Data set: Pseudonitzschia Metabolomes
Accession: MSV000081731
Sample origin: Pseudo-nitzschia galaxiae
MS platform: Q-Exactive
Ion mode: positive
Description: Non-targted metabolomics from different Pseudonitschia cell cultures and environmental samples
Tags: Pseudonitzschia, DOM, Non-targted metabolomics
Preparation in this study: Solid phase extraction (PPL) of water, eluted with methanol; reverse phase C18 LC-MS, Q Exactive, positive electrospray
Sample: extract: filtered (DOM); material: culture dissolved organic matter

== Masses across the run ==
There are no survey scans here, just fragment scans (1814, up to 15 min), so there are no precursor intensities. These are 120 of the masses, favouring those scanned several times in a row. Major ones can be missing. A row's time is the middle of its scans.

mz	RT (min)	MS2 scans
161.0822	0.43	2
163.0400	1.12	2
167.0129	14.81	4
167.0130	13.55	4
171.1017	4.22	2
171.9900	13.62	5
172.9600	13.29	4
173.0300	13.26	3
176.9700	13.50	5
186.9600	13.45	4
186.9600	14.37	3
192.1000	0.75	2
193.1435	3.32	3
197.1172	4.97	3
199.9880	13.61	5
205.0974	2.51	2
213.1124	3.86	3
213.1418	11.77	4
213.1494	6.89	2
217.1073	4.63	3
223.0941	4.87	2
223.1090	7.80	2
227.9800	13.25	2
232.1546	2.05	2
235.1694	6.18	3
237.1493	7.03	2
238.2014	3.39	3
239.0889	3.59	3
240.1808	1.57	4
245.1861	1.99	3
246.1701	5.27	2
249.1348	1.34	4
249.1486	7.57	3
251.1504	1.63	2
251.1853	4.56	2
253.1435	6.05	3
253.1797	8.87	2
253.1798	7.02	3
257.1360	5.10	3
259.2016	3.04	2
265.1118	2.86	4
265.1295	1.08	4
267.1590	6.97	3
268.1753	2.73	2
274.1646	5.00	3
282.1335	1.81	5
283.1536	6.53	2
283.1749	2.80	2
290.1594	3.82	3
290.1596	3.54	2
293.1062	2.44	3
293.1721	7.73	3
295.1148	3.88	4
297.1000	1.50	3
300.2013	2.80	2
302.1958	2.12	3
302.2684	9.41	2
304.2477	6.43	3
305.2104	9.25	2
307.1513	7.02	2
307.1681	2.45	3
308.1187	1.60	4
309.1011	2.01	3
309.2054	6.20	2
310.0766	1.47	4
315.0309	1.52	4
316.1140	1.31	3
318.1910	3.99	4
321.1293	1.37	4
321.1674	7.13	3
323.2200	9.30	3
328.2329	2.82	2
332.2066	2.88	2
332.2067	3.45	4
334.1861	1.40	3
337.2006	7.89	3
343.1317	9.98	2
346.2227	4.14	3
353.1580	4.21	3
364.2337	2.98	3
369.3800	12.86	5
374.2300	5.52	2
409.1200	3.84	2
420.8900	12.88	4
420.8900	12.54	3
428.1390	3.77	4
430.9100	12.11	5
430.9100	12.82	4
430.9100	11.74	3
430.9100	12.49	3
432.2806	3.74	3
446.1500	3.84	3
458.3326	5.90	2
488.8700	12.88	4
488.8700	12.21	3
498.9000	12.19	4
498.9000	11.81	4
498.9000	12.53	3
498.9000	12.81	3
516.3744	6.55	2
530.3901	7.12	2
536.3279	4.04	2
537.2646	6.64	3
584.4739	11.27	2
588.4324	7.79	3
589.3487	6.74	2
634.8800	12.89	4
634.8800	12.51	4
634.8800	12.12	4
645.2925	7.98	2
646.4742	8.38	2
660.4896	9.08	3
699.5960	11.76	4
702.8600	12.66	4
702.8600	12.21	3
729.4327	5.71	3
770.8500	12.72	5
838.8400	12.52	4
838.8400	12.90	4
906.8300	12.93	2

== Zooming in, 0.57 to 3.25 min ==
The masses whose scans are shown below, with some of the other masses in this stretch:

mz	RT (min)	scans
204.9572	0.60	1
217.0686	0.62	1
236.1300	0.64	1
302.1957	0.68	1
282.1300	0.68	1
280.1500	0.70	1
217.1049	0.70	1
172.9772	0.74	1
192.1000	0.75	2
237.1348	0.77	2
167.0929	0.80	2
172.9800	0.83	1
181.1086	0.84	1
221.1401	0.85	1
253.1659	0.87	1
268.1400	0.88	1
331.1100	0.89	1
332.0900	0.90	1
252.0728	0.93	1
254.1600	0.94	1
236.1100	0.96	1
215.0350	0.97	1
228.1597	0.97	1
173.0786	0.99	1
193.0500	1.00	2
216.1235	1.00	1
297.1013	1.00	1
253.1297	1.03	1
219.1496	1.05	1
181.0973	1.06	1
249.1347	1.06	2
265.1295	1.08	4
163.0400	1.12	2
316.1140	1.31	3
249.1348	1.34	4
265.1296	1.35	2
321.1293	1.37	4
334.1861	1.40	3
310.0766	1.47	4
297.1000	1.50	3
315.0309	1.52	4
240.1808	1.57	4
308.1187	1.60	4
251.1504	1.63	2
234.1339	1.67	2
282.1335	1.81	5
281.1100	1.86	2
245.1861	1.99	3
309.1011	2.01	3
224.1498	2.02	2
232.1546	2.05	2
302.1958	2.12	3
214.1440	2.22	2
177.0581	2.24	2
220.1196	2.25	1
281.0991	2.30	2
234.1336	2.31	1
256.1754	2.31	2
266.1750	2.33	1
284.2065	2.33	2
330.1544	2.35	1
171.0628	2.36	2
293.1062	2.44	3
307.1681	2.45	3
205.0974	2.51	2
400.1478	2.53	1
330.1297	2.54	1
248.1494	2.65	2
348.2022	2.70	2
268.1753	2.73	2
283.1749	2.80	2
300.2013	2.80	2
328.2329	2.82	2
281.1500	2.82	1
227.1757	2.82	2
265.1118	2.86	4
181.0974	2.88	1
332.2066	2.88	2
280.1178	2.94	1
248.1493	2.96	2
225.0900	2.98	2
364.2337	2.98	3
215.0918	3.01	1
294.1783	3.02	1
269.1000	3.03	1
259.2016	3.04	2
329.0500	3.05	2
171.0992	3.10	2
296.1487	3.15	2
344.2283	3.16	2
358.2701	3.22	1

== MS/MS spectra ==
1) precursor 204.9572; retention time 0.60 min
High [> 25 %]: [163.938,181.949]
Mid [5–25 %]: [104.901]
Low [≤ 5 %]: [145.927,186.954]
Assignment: Reads as inorganic or metal-containing ion. This scan alone may not settle the call. Confidence 0.78.

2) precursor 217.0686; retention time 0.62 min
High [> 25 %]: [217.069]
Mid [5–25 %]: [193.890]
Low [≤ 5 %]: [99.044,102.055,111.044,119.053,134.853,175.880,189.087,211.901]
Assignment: Composition C7H14NaO6+; not identified further. This scan alone may not settle the call.

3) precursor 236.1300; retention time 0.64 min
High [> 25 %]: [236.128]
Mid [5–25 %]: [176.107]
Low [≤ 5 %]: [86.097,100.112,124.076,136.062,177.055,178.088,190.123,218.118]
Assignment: C13H18NO3+; most likely C13H17NO3 as [M+H]+. No structure assigned. Confidence 0.84.
Peak formulas, by exact mass: 86.097 C5H12N+ | 100.112 C6H14N+ | 124.076 C7H10NO+ | 176.107 C11H14NO+ (C2H4O2 lost) | 177.055 C10H9O3+ (C3H9N lost) | 190.123 C12H16NO+ (CH2O2 lost) | 218.118 C13H16NO2+ (H2O lost) | 236.128 C13H18NO3+ precursor

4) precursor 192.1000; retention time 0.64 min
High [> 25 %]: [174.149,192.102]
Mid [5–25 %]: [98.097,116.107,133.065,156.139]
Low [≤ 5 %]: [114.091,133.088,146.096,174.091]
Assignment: Tentative composition C11H14NO2+.

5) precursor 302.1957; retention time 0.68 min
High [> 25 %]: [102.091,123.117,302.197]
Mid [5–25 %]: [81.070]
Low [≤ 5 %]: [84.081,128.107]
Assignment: [M+H]+ of C15H27NO5; a weak lead is CC1(C)CC(OC(=O)CCC(=O)O)CC(C)(C)N1CCO or something close to it. Confidence 0.52.
Peak formulas, by exact mass: 81.070 C6H9+ | 102.091 C5H12NO+ | 123.117 C9H15+ | 302.197 C15H28NO5+ precursor
Candidates for C15H27NO5 [M+H]+, with the chance of each: 0.38 CC1(C)CC(OC(=O)CCC(=O)O)CC(C)(C)N1CCO | 0.05 CC1(C)CC(O)CC(C)(C)N1CCOC(=O)CCC(=O)O | 0.04 CCON1C(C)(C)CC(OC(=O)CCC(=O)O)CC1(C)C | 0.03 CC(O)N1C(C)(C)CC(OC(=O)CCC(=O)O)CC1(C)C | 0.50 not listed

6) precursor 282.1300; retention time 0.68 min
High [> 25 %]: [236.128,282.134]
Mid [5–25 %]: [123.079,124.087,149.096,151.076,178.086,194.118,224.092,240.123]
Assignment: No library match. No formula scored well.

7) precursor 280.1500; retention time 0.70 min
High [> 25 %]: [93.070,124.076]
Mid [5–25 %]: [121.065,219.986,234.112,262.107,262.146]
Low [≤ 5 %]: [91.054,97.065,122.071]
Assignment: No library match. Candidate ion formulas, none certain: C10H22N3O6+ 0.68. If right, neutral C10H21N3O6, [M+H]+. Assuming C10H22N3O6+: peaks explained: 124.076 C7H10NO+, 121.065 C8H9O+, 97.065 C6H9O+, 93.070 C7H9+, 91.054 C7H7+.

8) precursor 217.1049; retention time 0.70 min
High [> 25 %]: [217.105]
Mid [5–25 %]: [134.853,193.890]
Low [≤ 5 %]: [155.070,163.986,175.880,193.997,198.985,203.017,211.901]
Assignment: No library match. No formula scored well.

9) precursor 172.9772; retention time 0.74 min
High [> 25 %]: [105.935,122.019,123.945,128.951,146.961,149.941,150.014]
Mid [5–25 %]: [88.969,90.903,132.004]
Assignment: Reads as inorganic or metal-containing ion. Confidence 0.80.

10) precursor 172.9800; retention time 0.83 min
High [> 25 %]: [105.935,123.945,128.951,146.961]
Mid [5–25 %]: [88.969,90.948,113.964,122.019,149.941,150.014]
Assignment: Reads as inorganic or metal-containing ion. Confidence 0.80.

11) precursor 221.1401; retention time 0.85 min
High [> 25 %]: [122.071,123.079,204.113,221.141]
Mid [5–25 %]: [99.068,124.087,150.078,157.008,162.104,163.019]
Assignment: C11H17N4O+; most likely C11H16N4O as [M+H]+. No structure assigned. This scan alone may not settle the call. Confidence 0.83.
Peak formulas, by exact mass: 122.071 C6H8N3+ (C5H9NO lost) | 123.079 C6H9N3+• | 124.087 C6H10N3+ (C5H7NO lost) | 162.104 C9H12N3+ (C2H5NO lost) | 204.113 C11H14N3O+ (NH3 lost) | 221.141 C11H17N4O+ precursor

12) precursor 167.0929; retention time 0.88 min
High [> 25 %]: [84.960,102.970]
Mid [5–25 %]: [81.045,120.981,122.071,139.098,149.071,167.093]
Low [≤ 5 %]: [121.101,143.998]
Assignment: Tentative composition C7H11N4O+. This scan alone may not settle the call. Some main peaks are unassigned, so the spectrum may be mixed.

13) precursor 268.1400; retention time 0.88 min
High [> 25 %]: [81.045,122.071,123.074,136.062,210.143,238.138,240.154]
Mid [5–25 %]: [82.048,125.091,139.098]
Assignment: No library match. No formula scored well. Losses from the precursor: C5H7NO3 to 139.098. By mass alone: 139.098 C6H11N4+, 136.062 C5H6N5+, 122.071 C6H8N3+, 81.045 C4H5N2+. Commonly read as 136.062 (protonated adenine), though other structures fit.

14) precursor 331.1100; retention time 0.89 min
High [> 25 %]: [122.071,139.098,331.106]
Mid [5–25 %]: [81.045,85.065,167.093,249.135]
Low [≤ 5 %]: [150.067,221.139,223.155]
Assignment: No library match. No formula scored well. By mass alone: 122.071 C6H8N3+, 85.065 C5H9O+, 81.045 C4H5N2+.

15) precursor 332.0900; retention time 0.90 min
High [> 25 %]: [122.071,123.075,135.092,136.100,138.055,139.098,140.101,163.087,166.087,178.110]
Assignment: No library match. No formula scored well. By mass alone: 166.087 C9H12NO2+, 139.098 C6H11N4+, 138.055 C7H8NO2+, 135.092 C8H11N2+, 122.071 C6H8N3+.

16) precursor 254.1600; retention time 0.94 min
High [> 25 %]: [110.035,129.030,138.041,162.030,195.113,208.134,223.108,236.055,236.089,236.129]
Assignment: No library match. No formula scored well.

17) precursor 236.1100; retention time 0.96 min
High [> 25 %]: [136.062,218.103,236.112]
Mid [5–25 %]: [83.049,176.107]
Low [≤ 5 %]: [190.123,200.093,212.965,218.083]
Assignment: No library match. No formula scored well. By mass alone: 83.049 C5H7O+.

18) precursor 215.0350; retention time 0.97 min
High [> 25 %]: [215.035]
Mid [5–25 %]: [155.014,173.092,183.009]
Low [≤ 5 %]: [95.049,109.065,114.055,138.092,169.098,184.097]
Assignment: Composition C7H12NaO4S+; not identified further. This scan alone may not settle the call.

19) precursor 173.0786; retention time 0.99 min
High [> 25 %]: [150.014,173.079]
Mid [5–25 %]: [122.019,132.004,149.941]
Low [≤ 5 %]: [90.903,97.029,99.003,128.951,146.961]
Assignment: Tentative composition C6H14NaO4+. This scan alone may not settle the call.

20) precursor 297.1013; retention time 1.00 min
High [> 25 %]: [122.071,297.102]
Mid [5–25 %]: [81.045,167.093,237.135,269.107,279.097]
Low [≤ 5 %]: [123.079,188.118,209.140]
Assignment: Tentative composition C12H17N4O3S+. This scan alone may not settle the call. Confidence 0.75.
Peak formulas, by exact mass: 81.045 C4H5N2+ | 122.071 C6H8N3+ | 167.093 C7H11N4O+ | 188.118 C11H14N3+ | 209.140 C10H17N4O+ (C2O2S lost) | 237.135 C11H17N4O2+ (COS lost) | 269.107 C11H17N4O2S+ (CO lost) | 297.102 C12H17N4O3S+ precursor

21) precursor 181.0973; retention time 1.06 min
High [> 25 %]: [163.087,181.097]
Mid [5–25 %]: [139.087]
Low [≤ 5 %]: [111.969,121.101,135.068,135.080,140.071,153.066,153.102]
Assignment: Composition C9H13N2O2+; not identified further. Confidence 1.00.
Peak formulas, by exact mass: 139.087 C7H11N2O+ (C2H2O lost) | 140.071 C7H10NO2+ (C2H3N lost) | 153.066 C7H9N2O2+ (C2H4 lost) | 153.102 C8H13N2O+ (CO lost) | 163.087 C9H11N2O+ (H2O lost) | 181.097 C9H13N2O2+ precursor

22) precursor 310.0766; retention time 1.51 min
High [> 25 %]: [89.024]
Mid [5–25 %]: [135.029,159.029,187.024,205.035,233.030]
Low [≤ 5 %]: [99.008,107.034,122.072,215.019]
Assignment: Tentative composition C10H16NO10+. Confidence 0.61.
Peak formulas, by exact mass: 89.024 C3H5O3+ | 99.008 C4H3O3+ | 135.029 C4H7O5+ | 159.029 C6H7O5+ | 187.024 C7H7O6+ | 205.035 C7H9O7+ | 233.030 C8H9O8+ (C2H7NO2 lost)

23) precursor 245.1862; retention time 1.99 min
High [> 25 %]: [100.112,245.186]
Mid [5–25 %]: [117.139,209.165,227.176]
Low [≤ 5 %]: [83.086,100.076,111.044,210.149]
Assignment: C12H25N2O3+; most likely C12H24N2O3 as [M+H]+. No structure assigned. Confidence 0.99.
Peak formulas, by exact mass: 83.086 C6H11+ | 100.112 C6H14N+ | 117.139 C6H17N2+ | 209.165 C12H21N2O+ (2 H2O lost) | 210.149 C12H20NO2+ (H2O + NH3 lost) | 227.176 C12H23N2O2+ (H2O lost) | 245.186 C12H25N2O3+ precursor
Candidates for C12H24N2O3 [M+H]+, with the chance of each: 0.22 6-(6-aminohexylamino)-6-oxohexanoic acid, NCCCCCCNC(=O)CCCCC(=O)O (in silico) | 0.78 not listed

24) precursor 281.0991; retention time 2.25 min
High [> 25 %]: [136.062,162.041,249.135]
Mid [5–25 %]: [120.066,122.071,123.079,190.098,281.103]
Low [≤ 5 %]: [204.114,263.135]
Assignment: C10H13N6O4+; most likely C10H12N6O4 as [M+H]+. No structure assigned. Confidence 0.99.
Peak formulas, by exact mass: 120.066 C4H10NO3+ | 122.071 C6H8N3+ | 123.079 C6H9N3+• | 136.062 C5H6N5+ | 162.041 C6H4N5O+ | 281.103 C10H13N6O4+ precursor
Candidates for C10H12N6O4 [M+H]+, with the chance of each: 0.47 3-hydroxy-2-(7H-purin-6-ylcarbamoylamino)butanoic acid, CC(O)C(NC(=O)Nc1ncnc2nc[nH]c12)C(=O)O | 0.53 not listed

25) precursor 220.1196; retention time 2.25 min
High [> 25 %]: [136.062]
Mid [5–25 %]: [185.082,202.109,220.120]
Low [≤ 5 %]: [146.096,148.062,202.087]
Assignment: Zeatin, CC(=CCNc1nc[nH]c2ncnc1-2)CO; C10H13N5O, [M+H]+. No standard was run. Confidence 0.93. Class: Imidazopyrimidines.
Peak formulas, by exact mass: 136.062 C5H6N5+ protonated adenine | 185.082 C10H9N4+ (H2O + NH3 lost) | 202.109 C10H12N5+ (H2O lost) | 220.120 C10H14N5O+ precursor
Candidates for C10H13N5O [M+H]+, with the chance of each: 0.93 Zeatin, CC(=CCNc1nc[nH]c2ncnc1-2)CO | 0.07 not listed

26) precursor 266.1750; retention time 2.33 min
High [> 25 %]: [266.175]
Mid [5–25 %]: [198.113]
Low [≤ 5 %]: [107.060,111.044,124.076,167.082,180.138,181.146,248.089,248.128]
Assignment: Tentative composition C15H24NO3+. Confidence 0.65.
Peak formulas, by exact mass: 111.044 C6H7O2+ | 124.076 C7H10NO+ | 180.138 C11H18NO+ (C4H6O2 lost) | 198.113 C10H16NO3+ (C5H8 lost) | 266.175 C15H24NO3+ precursor

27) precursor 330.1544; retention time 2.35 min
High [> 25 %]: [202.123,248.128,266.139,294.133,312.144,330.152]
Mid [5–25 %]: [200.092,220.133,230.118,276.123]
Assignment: C15H24NO7+; most likely C15H23NO7 as [M+H]+. No structure assigned. Confidence 0.95.
Peak formulas, by exact mass: 200.092 C9H14NO4+ | 202.123 C13H16NO+ | 220.133 C13H18NO2+ | 230.118 C14H16NO2+ | 248.128 C14H18NO3+ | 266.139 C14H20NO4+ (CH2O2 + H2O lost) | 276.123 C15H18NO4+ (3 H2O lost) | 294.133 C15H20NO5+ (2 H2O lost) | 312.144 C15H22NO6+ (H2O lost) | 330.152 C15H24NO7+ precursor

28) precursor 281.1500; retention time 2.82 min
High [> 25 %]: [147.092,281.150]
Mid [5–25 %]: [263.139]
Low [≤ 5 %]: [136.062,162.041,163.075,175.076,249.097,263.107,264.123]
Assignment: C14H21N2O4+; most likely C14H20N2O4 as [M+H]+. No structure assigned. Confidence 0.72.
Peak formulas, by exact mass: 147.092 C9H11N2+ | 163.075 C10H11O2+ | 175.076 C11H11O2+ | 263.139 C14H19N2O3+ (H2O lost) | 264.123 C14H18NO4+ (NH3 lost) | 281.150 C14H21N2O4+ precursor
Candidates for C14H20N2O4 [M+H]+, with the chance of each: 0.19 Cc1cc2ncn(CC(O)C(O)C(O)CO)c2cc1C (in silico) | 0.81 not listed

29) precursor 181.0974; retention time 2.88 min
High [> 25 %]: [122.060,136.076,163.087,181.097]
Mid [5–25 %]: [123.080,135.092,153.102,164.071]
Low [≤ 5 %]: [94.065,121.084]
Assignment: Composition C9H13N2O2+; not identified further. Confidence 1.00.
Peak formulas, by exact mass: 122.060 C7H8NO+ (C2H5NO lost) | 123.080 C8H11O+ (CH2N2O lost) | 135.092 C8H11N2+ (CH2O2 lost) | 136.076 C8H10NO+ (CH3NO lost) | 153.102 C8H13N2O+ (CO lost) | 163.087 C9H11N2O+ (H2O lost) | 164.071 C9H10NO2+ (NH3 lost) | 181.097 C9H13N2O2+ precursor

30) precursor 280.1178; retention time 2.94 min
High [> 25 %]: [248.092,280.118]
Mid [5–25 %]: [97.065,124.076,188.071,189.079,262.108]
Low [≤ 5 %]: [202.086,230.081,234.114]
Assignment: Composition C14H18NO5+; not identified further. Confidence 1.00.
Peak formulas, by exact mass: 97.065 C6H9O+ | 124.076 C7H10NO+ | 188.071 C11H10NO2+ (C3H8O3 lost) | 202.086 C12H12NO2+ (C2H6O3 lost) | 248.092 C13H14NO4+ (CH4O lost) | 262.108 C14H16NO4+ (H2O lost) | 280.118 C14H18NO5+ precursor

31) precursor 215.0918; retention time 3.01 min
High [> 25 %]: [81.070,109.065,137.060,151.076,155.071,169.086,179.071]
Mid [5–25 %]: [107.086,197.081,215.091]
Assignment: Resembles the [M+H]+ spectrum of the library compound (CC=CC(CC(=O)O)CC(=O)O, m/z 173.0808); the precursor differs by +C2H2O. That gives C10H14O5 ([M+H]+). The formula is firmer than the structure.
Peak formulas, by exact mass: 81.070 C6H9+ | 109.065 C7H9O+ | 137.060 C8H9O2+ (C2H6O3 lost) | 151.076 C9H11O2+ (CH2O2 + H2O lost) | 155.071 C8H11O3+ (C2H4O2 lost) | 169.086 C9H13O3+ (CH2O2 lost) | 179.071 C10H11O3+ (2 H2O lost) | 197.081 C10H13O4+ (H2O lost) | 215.091 C10H15O5+ precursor

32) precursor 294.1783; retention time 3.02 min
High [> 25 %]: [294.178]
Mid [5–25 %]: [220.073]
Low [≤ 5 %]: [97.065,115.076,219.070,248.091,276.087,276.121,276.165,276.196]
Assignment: Tentative composition C13H25N3NaO3+. Another ion of the same compound would help confirm this.

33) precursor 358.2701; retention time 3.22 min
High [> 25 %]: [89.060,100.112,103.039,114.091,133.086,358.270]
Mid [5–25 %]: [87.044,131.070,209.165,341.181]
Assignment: C18H36N3O4+; most likely C18H35N3O4 as [M+H]+. No structure assigned. Confidence 0.96.
Peak formulas, by exact mass: 87.044 C4H7O2+ | 100.112 C6H14N+ | 103.039 C4H7O3+ | 114.091 C6H12NO+ | 131.070 C6H11O3+ | 209.165 C12H21N2O+ | 358.270 C18H36N3O4+ precursor
Candidates for C18H35N3O4 [M+H]+, with the chance of each: 0.50 6-[6-(6-aminohexanoylamino)hexanoylamino]hexanoic acid, NCCCCCC(=O)NCCCCCC(=O)NCCCCCC(=O)O | 0.50 not listed

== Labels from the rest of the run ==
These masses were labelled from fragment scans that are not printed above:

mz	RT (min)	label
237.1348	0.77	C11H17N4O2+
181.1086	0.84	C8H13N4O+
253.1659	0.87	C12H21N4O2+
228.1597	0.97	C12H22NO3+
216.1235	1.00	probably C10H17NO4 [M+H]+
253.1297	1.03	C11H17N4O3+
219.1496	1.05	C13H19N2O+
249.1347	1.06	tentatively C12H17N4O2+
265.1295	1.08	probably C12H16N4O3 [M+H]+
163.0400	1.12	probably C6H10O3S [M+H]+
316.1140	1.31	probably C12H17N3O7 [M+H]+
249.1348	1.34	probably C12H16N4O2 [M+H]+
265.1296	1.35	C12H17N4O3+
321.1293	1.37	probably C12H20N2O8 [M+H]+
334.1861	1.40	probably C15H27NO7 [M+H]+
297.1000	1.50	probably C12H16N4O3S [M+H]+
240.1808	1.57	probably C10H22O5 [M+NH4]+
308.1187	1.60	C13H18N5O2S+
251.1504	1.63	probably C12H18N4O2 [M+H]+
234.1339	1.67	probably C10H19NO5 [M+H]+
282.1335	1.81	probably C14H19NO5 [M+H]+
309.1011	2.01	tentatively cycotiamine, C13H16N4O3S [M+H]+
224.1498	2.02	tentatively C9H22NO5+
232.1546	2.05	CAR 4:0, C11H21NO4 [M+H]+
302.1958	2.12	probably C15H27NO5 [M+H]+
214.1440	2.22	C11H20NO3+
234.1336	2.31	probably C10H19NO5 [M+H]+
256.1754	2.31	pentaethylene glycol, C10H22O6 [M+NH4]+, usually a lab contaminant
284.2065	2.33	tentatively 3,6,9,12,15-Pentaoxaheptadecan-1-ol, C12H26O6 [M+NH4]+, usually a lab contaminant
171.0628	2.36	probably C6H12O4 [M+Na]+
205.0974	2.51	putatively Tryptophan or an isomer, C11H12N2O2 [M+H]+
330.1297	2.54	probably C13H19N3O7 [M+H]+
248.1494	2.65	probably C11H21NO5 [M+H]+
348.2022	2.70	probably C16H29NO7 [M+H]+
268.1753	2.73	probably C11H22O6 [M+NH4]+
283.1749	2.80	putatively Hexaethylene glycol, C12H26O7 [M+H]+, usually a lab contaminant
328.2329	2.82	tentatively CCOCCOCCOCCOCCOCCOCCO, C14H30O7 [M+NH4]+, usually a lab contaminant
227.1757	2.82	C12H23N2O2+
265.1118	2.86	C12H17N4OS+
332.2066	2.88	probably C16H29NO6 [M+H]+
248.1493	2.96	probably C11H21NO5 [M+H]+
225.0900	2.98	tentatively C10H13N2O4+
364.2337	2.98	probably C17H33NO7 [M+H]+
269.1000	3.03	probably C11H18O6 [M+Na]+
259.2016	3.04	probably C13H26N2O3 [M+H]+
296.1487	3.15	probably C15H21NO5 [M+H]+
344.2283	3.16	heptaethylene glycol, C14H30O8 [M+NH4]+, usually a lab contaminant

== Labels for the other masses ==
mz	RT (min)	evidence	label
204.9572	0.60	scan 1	probably an inorganic or metal-containing ion
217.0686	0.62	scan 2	probably C7H14NaO6+
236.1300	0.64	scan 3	probably C13H17NO3 [M+H]+
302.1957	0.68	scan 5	tentatively CC1(C)CC(OC(=O)CCC(=O)O)CC(C)(C)N1CCO or an isomer, C15H27NO5 [M+H]+, usually a lab contaminant
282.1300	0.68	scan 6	unassigned
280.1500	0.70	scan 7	unassigned
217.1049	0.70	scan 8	unassigned
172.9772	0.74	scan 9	probably an inorganic or metal-containing ion
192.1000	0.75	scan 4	tentatively C11H14NO2+
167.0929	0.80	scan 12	tentatively C7H11N4O+ (the spectrum may be mixed)
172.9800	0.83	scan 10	probably an inorganic or metal-containing ion
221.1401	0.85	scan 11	probably C11H16N4O [M+H]+
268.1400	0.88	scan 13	unassigned
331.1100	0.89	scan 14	unassigned
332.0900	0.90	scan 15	unassigned
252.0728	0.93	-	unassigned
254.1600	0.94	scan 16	unassigned
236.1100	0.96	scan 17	unassigned
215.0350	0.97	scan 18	probably C7H12NaO4S+
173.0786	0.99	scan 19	tentatively C6H14NaO4+
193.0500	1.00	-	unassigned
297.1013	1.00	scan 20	tentatively C12H17N4O3S+
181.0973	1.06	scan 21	C9H13N2O2+
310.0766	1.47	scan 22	tentatively C10H16NO10+
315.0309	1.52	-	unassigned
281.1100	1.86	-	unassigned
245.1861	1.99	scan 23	probably C12H24N2O3 [M+H]+
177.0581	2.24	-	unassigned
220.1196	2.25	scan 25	Zeatin, C10H13N5O [M+H]+
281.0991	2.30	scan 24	probably C10H12N6O4 [M+H]+
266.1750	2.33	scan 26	tentatively C15H24NO3+
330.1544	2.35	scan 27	probably C15H23NO7 [M+H]+
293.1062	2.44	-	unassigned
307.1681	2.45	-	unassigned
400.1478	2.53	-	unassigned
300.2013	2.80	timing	probably [M+NH4]+ of the molecule that gives 283.1749 (putatively Hexaethylene glycol), usually a lab contaminant
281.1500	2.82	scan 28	probably C14H20N2O4 [M+H]+
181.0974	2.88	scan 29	C9H13N2O2+
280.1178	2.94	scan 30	C14H18NO5+
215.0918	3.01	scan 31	probably C10H14O5 [M+H]+
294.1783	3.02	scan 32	tentatively C13H25N3NaO3+
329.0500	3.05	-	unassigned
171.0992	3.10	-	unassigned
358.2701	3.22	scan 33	probably C18H35N3O4 [M+H]+

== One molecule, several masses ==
- At 2.80 min, 2 masses probably come from one molecule, putatively Hexaethylene glycol (C12H26O7), usually a lab contaminant: 283.1749 [M+H]+ and 300.2013 [M+NH4]+.